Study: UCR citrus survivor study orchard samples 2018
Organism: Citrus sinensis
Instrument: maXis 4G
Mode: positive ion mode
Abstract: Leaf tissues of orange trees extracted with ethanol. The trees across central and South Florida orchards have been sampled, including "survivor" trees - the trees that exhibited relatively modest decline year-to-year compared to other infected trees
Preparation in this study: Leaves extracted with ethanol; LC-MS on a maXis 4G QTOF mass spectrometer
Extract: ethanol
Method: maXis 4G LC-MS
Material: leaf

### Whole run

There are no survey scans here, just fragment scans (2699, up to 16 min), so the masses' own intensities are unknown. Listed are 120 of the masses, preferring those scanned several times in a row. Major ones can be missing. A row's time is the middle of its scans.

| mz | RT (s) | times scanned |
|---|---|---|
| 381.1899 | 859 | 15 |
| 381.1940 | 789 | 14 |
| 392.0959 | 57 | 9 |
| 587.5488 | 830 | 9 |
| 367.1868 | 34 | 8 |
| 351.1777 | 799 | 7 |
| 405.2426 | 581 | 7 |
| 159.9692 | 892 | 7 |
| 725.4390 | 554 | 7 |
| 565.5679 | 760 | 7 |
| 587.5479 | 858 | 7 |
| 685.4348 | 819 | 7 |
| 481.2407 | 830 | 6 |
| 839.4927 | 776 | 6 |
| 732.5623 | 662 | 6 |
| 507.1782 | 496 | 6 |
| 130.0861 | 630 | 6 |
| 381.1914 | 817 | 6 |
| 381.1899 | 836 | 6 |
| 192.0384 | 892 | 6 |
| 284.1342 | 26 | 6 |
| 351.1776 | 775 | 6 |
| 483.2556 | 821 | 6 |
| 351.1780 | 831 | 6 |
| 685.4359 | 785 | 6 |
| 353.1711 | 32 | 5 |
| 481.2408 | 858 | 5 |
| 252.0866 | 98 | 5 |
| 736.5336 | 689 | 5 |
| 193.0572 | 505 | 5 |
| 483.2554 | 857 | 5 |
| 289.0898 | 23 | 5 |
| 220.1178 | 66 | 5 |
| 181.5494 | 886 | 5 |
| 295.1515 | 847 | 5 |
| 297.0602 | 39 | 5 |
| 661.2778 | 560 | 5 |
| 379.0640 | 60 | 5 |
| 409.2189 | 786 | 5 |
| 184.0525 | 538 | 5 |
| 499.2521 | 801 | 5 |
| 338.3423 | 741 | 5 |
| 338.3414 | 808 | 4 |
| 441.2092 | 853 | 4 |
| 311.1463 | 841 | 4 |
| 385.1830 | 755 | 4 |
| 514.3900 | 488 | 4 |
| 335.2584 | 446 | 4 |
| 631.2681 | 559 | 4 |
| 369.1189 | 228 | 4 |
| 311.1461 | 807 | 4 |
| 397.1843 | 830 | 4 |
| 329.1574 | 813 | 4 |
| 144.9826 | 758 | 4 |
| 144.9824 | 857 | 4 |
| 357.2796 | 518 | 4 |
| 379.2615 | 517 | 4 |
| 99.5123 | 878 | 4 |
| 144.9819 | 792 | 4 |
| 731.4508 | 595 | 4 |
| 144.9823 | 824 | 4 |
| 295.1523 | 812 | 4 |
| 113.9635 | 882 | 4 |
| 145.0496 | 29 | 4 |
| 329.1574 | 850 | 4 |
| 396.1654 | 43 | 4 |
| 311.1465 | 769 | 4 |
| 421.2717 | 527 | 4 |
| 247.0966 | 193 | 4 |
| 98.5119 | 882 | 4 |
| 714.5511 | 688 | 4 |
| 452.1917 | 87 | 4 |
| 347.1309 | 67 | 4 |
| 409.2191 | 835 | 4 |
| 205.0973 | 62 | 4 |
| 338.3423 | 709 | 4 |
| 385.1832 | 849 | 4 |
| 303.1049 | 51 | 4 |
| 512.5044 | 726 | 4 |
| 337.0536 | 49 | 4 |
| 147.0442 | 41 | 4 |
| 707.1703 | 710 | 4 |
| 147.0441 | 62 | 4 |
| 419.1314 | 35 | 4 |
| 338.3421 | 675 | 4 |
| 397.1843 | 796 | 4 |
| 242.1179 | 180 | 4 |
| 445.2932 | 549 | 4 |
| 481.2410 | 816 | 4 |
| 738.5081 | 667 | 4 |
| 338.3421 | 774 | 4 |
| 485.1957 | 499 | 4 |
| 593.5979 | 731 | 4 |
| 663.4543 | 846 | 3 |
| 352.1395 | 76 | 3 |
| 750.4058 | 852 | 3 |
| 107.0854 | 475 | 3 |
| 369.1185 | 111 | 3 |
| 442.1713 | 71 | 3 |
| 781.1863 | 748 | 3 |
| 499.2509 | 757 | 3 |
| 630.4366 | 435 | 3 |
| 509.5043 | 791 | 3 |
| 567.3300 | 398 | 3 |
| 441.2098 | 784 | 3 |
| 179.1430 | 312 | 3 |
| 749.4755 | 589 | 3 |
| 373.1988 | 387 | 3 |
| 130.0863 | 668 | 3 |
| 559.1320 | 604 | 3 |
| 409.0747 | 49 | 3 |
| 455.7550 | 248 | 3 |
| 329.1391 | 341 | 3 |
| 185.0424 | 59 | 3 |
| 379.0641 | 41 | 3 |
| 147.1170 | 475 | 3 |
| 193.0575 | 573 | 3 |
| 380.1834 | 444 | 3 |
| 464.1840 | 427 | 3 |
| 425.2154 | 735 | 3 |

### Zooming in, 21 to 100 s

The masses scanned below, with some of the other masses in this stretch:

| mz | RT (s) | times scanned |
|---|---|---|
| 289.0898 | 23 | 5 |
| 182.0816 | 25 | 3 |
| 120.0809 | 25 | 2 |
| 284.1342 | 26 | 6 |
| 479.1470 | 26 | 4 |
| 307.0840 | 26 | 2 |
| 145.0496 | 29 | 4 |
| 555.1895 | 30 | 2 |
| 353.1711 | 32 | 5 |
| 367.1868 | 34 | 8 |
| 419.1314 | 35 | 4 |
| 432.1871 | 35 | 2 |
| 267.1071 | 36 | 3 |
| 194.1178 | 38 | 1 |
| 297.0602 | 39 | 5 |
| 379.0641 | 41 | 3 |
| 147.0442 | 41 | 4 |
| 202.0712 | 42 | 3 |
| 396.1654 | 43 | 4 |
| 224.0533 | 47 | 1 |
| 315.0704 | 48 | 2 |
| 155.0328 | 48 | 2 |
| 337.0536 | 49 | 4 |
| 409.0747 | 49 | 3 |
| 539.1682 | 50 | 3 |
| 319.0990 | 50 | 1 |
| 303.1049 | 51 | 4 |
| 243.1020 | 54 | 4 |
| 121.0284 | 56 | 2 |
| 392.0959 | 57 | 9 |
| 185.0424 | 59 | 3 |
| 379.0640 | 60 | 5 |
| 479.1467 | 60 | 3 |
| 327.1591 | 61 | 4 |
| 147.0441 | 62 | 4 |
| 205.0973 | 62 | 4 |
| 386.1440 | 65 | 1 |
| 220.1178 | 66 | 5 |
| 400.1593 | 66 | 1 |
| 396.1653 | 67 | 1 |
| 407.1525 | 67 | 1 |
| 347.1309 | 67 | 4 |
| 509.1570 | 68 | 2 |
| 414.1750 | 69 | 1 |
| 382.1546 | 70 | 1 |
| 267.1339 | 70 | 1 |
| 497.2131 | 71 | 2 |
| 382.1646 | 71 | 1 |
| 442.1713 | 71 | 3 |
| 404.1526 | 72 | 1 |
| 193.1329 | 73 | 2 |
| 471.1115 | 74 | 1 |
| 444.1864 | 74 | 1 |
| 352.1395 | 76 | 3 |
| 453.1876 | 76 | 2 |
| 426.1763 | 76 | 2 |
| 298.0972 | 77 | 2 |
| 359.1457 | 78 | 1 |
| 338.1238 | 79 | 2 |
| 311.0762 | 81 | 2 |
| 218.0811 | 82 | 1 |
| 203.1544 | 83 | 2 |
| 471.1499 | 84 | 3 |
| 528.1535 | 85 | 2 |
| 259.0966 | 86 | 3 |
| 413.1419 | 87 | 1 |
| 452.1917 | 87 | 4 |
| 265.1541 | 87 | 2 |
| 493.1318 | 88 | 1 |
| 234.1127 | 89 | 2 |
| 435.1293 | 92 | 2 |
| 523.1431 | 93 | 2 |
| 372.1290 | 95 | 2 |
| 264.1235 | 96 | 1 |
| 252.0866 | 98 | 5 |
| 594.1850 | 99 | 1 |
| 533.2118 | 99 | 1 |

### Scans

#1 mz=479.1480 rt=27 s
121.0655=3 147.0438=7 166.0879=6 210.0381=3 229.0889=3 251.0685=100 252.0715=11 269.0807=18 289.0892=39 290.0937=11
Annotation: Fragments: 269.0807 C16H13O4+, 251.0685 C14H12NaO3+, 147.0438 C9H7O2+. The ion is C28H24NaO6+. Confidence 0.99.

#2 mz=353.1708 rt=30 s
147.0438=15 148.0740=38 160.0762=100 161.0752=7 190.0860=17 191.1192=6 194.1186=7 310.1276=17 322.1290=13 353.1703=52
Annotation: Fragments: 190.0860 C11H12NO2+, 160.0762 C10H10NO+. C17H25N2O6+; most likely C17H24N2O6 as [M+H]+. No structure assigned. Confidence 0.97.
Chance of each structure for C17H24N2O6 [M+H]+:
- CNCCc1c[nH]c2ccc(OC3OC(CO)C(O)C(O)C3O)cc12 0.48
- other 0.52

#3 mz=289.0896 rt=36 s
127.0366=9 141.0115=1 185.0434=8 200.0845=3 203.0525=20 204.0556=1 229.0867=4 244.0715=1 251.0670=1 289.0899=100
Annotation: Fragments: 203.0525 C6H12NaO6+, 127.0366 C4H8NaO3+. C10H18NaO8+; most likely C10H18O8 as [M+Na]+. No structure assigned. Confidence 0.99.
Chance of each structure for C10H18O8 [M+Na]+:
- CC(C)(OC1OC(CO)C(O)C(O)C1O)C(=O)O 0.50
- other 0.50

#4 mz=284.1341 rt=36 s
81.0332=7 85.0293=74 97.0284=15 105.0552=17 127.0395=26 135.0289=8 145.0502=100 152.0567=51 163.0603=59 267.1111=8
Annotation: Elutes with scan 3, and together they fit one molecule, C10H18O8, as [M+Na]+ there and [M+NH4]+ here. The ion is then C10H22NO8+.

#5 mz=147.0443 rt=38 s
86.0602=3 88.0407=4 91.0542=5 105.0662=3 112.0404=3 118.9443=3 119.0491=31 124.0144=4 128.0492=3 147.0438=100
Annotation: The ion is C9H7O2+. Confidence 1.00.

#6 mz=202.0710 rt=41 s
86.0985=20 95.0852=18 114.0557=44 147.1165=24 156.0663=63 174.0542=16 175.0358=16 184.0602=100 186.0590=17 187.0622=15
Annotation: Losses from the precursor: H2O to 184.0602, CH2O2 to 156.0663. Fragment formulas: 184.0602 C8H10NO4+, 156.0663 C7H10NO3+. C8H12NO5+; most likely C8H11NO5 as [M+H]+. No structure assigned. Confidence 0.80.

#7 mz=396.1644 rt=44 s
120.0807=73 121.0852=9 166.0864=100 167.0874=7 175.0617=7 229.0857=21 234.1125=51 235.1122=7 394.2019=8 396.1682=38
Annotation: Losses from the precursor: C6H10O5 to 234.1125. Fragment formulas: 166.0864 C9H12NO2+, 120.0807 C8H10N+. Tentative composition C19H26NO8+. Confidence 0.51.

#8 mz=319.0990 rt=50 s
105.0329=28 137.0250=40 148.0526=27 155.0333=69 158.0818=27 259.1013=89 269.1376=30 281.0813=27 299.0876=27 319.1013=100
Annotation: Unassigned.

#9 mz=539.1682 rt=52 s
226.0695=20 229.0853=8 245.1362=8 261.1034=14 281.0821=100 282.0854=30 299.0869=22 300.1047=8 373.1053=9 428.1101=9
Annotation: Fragments: 281.0821 C17H13O4+, 229.0853 C14H13O3+. The ion is C30H28NaO8+. Confidence 0.97.

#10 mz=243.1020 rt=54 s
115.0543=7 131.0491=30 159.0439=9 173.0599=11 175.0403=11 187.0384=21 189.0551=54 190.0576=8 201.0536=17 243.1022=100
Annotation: Fragment formulas: 189.0551 C11H9O3+, 187.0384 C11H7O3+, 173.0599 C11H9O2+, 159.0439 C10H7O2+, 131.0491 C9H7O+, 115.0543 C9H7+. The ion is C15H15O3+. Confidence 1.00.

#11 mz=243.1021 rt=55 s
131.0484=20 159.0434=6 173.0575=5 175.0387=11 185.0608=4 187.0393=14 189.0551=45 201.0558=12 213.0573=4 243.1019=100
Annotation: Fragments: 189.0551 C11H9O3+, 187.0393 C11H7O3+, 175.0387 C10H7O3+, 159.0434 C10H7O2+, 131.0484 C9H7O+. The ion is C15H15O3+. Confidence 1.00.

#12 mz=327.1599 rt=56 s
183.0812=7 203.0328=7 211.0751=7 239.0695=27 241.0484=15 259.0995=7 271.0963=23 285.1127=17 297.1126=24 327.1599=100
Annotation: Assigned product ions: 297.1126 C18H17O4+, 285.1127 C17H17O4+, 271.0963 C16H15O4+, 239.0695 C15H11O3+. C20H23O4+; most likely C20H22O4 as [M+H]+. No structure assigned. Confidence 0.96.
Chance of each structure for C20H22O4 [M+H]+:
- Dentatin, C=CC(C)(C)c1c2c(c(OC)c3ccc(=O)oc13)C=CC(C)(C)O2 0.29
- C=CC(C)(C)c1c(OC)c2c(c3ccc(=O)oc13)OC(C)(C)C=C2 0.17
- other 0.54

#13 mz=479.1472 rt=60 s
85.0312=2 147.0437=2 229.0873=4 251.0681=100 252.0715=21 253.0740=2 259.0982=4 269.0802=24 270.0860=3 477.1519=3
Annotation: Fragments: 269.0802 C16H13O4+, 251.0681 C14H12NaO3+. The ion is C28H24NaO6+. Confidence 0.99. Class: Coumarins and derivatives.

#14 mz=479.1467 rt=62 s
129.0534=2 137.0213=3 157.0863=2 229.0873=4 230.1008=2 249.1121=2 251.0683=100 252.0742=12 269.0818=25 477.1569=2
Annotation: Fragments: 269.0818 C16H13O4+, 251.0683 C14H12NaO3+. The ion is C28H24NaO6+. Confidence 0.92.

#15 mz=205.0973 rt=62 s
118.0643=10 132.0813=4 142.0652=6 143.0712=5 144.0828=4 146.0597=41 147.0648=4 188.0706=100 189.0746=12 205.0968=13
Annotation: Fragment formulas: 188.0706 C11H10NO2+, 146.0597 C9H8NO+, 142.0652 C10H8N+, 132.0813 C9H10N+, 118.0643 C8H8N+. Putatively Tryptophan (C11H12N2O2, [M+H]+): NC(Cc1c[nH]c2ccccc12)C(=O)O The isomer O=C(O)CNCc1c[nH]c2ccccc12 fits about as well.

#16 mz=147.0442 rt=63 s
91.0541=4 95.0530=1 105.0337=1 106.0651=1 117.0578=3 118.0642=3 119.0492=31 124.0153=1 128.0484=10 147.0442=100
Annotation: Assigned product ions: 119.0492 C8H7O+, 91.0541 C7H7+. The ion is C9H7O2+. Possibly formed in the source. Confidence 1.00.

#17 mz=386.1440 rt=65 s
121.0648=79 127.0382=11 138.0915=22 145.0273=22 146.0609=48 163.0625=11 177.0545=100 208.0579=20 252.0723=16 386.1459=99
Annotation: C17H24NO9+; most likely C17H23NO9 as [M+H]+. No structure assigned. Confidence 0.87.
Chance of each structure for C17H23NO9 [M+H]+:
- NCCc1ccc(OC2OC(COC(=O)CC(=O)O)C(O)C(O)C2O)cc1 (in silico) 0.21
- other 0.79

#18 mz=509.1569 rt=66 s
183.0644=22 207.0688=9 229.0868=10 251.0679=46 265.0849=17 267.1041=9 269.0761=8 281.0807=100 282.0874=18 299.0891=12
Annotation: Reads as metal adduct ion. Confidence 0.57.

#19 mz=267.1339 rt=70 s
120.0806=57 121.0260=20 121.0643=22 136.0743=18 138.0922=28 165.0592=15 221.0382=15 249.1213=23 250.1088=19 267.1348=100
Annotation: Losses from the precursor: C5H7NO3 to 138.0922. Assigned product ions: 138.0922 C8H12NO+, 121.0643 C8H9O+, 120.0806 C8H10N+. C13H19N2O4+; most likely C13H18N2O4 as [M+H]+. No structure assigned.

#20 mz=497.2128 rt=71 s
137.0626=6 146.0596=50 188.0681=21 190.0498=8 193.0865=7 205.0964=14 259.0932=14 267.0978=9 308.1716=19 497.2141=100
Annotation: No annotation.

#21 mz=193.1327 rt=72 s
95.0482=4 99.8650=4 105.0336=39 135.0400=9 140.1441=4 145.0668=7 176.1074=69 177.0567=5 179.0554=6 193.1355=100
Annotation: Tentative formulas, best first: C11H17N2O+, score 0.55. If right, neutral C11H16N2O, [M+H]+. Assuming C11H17N2O+: assigned product ions: 176.1074 C11H14NO+, 105.0336 C7H5O+, 95.0482 C6H7O+.

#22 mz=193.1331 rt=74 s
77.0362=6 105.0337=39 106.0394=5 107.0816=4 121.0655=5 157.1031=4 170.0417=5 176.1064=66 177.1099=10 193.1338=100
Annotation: Peaks explained: 176.1064 C11H14NO+, 105.0337 C7H5O+. C11H17N2O+; most likely C11H16N2O as [M+H]+. No structure assigned. Confidence 0.97.
Chance of each structure for C11H16N2O [M+H]+:
- Aminobutyl benzamide, NCCCCNC(=O)c1ccccc1 0.43
- N-(3-aminobutyl)benzamide, CC(N)CCNC(=O)c1ccccc1 0.05
- N-(3-amino-2-methylpropyl)benzamide, CC(CN)CNC(=O)c1ccccc1 0.04
- other 0.48

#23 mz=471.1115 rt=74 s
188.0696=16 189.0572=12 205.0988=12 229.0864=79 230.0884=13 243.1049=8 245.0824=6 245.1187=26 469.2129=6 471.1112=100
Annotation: Not annotated.

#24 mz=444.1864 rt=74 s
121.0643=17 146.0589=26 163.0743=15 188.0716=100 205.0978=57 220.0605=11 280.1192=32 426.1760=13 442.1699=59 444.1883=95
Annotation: Losses from the precursor: H2O to 426.1760. Tentative composition C20H30NO10+. Another ion of the same compound would help confirm this. Confidence 0.76.

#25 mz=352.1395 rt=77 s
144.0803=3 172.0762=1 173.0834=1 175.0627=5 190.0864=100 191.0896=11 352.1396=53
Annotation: C17H22NO7+; most likely C17H21NO7 as [M+H]+. No structure assigned. Confidence 0.95. Class: Quinolines and derivatives.
Chance of each structure for C17H21NO7 [M+H]+:
- Cn1c(=O)cc(COC2OC(CO)C(O)C(O)C2O)c2ccccc21 (in silico) 0.09
- Cn1c(COC2OC(CO)C(O)C(O)C2O)cc(=O)c2ccccc21 (in silico) 0.08
- other 0.83

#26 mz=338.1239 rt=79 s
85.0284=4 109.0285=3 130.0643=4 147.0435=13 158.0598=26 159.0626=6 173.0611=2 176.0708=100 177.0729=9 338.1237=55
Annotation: Assigned ions: 176.0708 C10H10NO2+, 158.0598 C10H8NO+. The ion is C16H20NO7+. Confidence 1.00. Class: Organooxygen compounds.

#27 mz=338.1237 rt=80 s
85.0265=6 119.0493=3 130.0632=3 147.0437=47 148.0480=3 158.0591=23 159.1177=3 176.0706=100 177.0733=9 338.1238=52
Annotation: Losses from the precursor: C6H10O5 to 176.0706, C6H12O6 to 158.0591.

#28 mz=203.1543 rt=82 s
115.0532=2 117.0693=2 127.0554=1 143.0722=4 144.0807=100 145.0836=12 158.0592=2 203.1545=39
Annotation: The ion is C13H19N2+. Confidence 1.00. Class: Indoles and derivatives.

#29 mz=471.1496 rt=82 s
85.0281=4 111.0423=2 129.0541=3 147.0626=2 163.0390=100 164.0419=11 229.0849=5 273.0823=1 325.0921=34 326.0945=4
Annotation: Fragment formulas: 325.0921 C15H17O8+, 229.0849 C14H13O3+, 163.0390 C9H7O3+. C21H27O12+; most likely C21H26O12 as [M+H]+. No structure assigned. Confidence 0.98.
Chance of each structure for C21H26O12 [M+H]+:
- CC1OC(OCC2OC(Oc3ccc4ccc(=O)oc4c3)C(O)C(O)C2O)C(O)C(O)C1O 0.43
- CC1OC(OC2C(Oc3ccc4ccc(=O)oc4c3)OC(CO)C(O)C2O)C(O)C(O)C1O 0.06
- other 0.51

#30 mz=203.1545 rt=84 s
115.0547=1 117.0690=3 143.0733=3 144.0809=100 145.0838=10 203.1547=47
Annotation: The ion is C13H19N2+. Confidence 1.00. Class: Indoles and derivatives.

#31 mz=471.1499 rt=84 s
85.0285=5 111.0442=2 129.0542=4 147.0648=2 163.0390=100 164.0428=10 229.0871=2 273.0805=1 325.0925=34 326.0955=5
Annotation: Peaks explained: 325.0925 C15H17O8+, 163.0390 C9H7O3+, 85.0285 C4H5O2+. C21H27O12+; most likely C21H26O12 as [M+H]+. No structure assigned. Confidence 0.98.
Chance of each structure for C21H26O12 [M+H]+:
- CC1OC(OCC2OC(Oc3ccc4ccc(=O)oc4c3)C(O)C(O)C2O)C(O)C(O)C1O 0.43
- CC1OC(OC2C(Oc3ccc4ccc(=O)oc4c3)OC(CO)C(O)C2O)C(O)C(O)C1O 0.06
- other 0.51

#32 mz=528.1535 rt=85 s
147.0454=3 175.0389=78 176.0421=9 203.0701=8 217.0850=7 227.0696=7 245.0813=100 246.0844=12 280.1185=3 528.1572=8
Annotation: Peaks explained: 245.0813 C14H13O4+, 203.0701 C12H11O3+, 175.0389 C10H7O3+. Tentative composition C23H30NO11S+. Confidence 0.78.

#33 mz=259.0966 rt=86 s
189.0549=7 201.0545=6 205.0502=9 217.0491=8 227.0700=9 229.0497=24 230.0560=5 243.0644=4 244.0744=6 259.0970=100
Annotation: C15H15O4+; most likely C15H14O4 as [M+H]+. No structure assigned. Confidence 0.89. Class: Coumarins and derivatives.
Chance of each structure for C15H14O4 [M+H]+:
- Xanthoxyletin, COc1c2c(cc3oc(=O)ccc13)OC(C)(C)C=C2 0.24
- 5-Methoxyseselin, COc1cc2c(c3oc(=O)ccc13)C=CC(C)(C)O2 0.07
- other 0.69

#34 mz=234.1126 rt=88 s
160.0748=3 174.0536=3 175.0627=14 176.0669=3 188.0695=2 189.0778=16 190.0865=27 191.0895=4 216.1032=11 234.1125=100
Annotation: Losses from the precursor: H2O to 216.1032. The ion is C13H16NO3+. A better scan would help confirm this. Confidence 0.97.

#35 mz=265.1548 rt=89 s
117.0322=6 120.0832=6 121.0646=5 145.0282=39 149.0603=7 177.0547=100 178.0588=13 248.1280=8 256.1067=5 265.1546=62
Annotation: Fragment formulas: 248.1280 C14H18NO3+, 177.0547 C10H9O3+, 149.0603 C9H9O2+, 145.0282 C9H5O2+. Level 2: Feruloylputrescine | C14H20N2O3 | [M+H]+ | COc1cc(C=CC(=O)NCCCCN)ccc1O

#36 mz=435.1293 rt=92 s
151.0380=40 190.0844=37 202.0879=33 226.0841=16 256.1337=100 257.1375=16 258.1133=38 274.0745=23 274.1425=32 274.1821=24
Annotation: The ion is C21H23O10+. A better scan would help confirm this. Much of the strong signal is not assigned to this ion.

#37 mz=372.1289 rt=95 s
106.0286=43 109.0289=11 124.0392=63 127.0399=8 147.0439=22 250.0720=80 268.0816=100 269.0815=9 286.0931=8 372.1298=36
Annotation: Assigned ions: 268.0816 C12H14NO6+, 250.0720 C12H12NO5+, 124.0392 C6H6NO2+, 106.0286 C6H4NO+. C16H22NO9+; most likely C16H21NO9 as [M+H]+. No structure assigned. Confidence 0.98.
Chance of each structure for C16H21NO9 [M+H]+:
- CC(C)(OC1OC(COC(=O)c2cccnc2)C(O)C(O)C1O)C(=O)O (in silico) 0.13
- other 0.87

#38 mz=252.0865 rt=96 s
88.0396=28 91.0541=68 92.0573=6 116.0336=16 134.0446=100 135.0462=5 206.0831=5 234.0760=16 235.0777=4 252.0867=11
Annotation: The precursor loses H2O (water) to 234.0760. Characteristic ions: 91.0541 benzyl/tropylium. Level 3: C12H13NO5 | [M+H]+ | Phenylacetylaspartic acid or isomer | O=C(O)CC(NC(=O)Cc1ccccc1)C(=O)O

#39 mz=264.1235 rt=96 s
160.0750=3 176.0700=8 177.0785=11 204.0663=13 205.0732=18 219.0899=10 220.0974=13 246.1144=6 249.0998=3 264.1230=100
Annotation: Peaks explained: 220.0974 C12H14NO3+, 204.0663 C11H10NO3+, 176.0700 C10H10NO2+, 160.0750 C10H10NO+. C14H18NO4+; most likely C14H17NO4 as [M+H]+. No structure assigned. Confidence 0.91.

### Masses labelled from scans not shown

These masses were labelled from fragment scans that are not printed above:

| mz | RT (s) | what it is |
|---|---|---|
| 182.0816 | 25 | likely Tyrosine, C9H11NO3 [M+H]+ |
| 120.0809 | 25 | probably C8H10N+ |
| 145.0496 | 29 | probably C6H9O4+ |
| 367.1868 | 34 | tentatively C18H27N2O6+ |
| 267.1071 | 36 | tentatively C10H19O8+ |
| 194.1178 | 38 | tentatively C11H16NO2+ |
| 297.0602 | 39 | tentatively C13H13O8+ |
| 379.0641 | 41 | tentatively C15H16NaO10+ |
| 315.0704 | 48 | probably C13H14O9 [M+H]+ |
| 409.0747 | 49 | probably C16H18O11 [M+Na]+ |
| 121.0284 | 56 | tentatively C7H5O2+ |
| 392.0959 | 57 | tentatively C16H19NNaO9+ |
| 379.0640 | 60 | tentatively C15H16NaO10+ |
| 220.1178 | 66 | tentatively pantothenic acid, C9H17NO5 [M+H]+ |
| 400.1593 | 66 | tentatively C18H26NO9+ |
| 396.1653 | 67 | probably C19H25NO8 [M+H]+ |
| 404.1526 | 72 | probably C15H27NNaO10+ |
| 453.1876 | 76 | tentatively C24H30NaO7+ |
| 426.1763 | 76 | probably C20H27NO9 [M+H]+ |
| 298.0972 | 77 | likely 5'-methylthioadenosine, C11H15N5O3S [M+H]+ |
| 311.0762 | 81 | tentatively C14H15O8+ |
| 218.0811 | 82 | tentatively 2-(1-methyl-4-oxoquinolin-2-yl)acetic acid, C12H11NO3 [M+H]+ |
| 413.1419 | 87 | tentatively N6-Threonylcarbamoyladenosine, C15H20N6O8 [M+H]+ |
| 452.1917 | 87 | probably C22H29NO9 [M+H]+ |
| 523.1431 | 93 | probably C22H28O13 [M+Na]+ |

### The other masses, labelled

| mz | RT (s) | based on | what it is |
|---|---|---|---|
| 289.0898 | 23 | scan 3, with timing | probably [M+Na]+ of the molecule that gives 284.1342 (C10H18O8) |
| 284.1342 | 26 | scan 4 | probably C10H18O8 [M+NH4]+ |
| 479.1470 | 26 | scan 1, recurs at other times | C28H24NaO6+ (perhaps background, or a peak's tail) |
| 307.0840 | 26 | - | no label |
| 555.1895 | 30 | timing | probably [2M+Na]+ of the molecule that gives 284.1342 (C10H18O8) |
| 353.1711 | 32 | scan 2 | probably C17H24N2O6 [M+H]+ |
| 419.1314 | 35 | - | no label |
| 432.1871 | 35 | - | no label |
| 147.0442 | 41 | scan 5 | C9H7O2+ |
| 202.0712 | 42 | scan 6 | probably C8H11NO5 [M+H]+ |
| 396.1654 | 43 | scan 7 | tentatively C19H26NO8+ |
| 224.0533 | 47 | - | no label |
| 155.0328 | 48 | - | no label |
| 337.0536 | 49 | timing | probably [M+Na]+ of the molecule that gives 315.0704 (C13H14O9) |
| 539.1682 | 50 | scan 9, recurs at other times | C30H28NaO8+ (perhaps background, or a peak's tail) |
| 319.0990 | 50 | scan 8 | no label |
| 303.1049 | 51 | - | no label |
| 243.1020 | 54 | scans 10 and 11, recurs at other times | C15H15O3+ (perhaps background, or a peak's tail) |
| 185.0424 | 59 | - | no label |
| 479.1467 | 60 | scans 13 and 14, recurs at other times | C28H24NaO6+ (perhaps background, or a peak's tail) |
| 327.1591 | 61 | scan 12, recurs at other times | probably C20H22O4 [M+H]+ (perhaps background, or a peak's tail) |
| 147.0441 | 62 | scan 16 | C9H7O2+ |
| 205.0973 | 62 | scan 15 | putatively Tryptophan or an isomer, C11H12N2O2 [M+H]+ |
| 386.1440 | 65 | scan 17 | probably C17H23NO9 [M+H]+ |
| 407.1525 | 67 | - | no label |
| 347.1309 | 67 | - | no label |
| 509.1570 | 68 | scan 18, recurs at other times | probably a metal adduct ion (perhaps background, or a peak's tail) |
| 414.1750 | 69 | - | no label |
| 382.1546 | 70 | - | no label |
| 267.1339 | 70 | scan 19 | probably C13H18N2O4 [M+H]+ |
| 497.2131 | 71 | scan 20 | no label |
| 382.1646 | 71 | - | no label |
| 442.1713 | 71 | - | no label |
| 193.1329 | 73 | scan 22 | probably C11H16N2O [M+H]+ |
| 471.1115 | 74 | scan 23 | no label |
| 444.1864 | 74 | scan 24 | tentatively C20H30NO10+ |
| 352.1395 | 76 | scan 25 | probably C17H21NO7 [M+H]+ |
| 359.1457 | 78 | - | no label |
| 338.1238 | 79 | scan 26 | C16H20NO7+ |
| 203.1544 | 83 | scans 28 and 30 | C13H19N2+ |
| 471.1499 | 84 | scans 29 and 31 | probably C21H26O12 [M+H]+ |
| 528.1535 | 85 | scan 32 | tentatively C23H30NO11S+ |
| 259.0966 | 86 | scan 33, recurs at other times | probably C15H14O4 [M+H]+ (perhaps background, or a peak's tail) |
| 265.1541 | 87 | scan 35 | putatively Feruloylputrescine, C14H20N2O3 [M+H]+ |
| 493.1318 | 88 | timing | probably [M+Na]+ of the molecule that gives 471.1499 (C21H26O12) |
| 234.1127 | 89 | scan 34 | probably C13H16NO3+ |
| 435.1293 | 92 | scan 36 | probably C21H23O10+ (the spectrum may be mixed) |
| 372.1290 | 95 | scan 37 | probably C16H21NO9 [M+H]+ |
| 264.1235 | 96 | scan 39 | probably C14H17NO4 [M+H]+ |
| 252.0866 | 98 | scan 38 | tentatively Phenylacetylaspartic acid or an isomer, C12H13NO5 [M+H]+ |
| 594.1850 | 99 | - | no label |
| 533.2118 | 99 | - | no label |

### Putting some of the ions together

- At 26 s, 3 masses probably come from one molecule, C10H18O8: 284.1342 [M+NH4]+, 289.0898 [M+Na]+ and 555.1895 [2M+Na]+.
- At 48 s, 2 masses probably come from one molecule, C13H14O9: 315.0704 [M+H]+ and 337.0536 [M+Na]+.
- At 84 s, 2 masses probably come from one molecule, C21H26O12: 471.1499 [M+H]+ and 493.1318 [M+Na]+.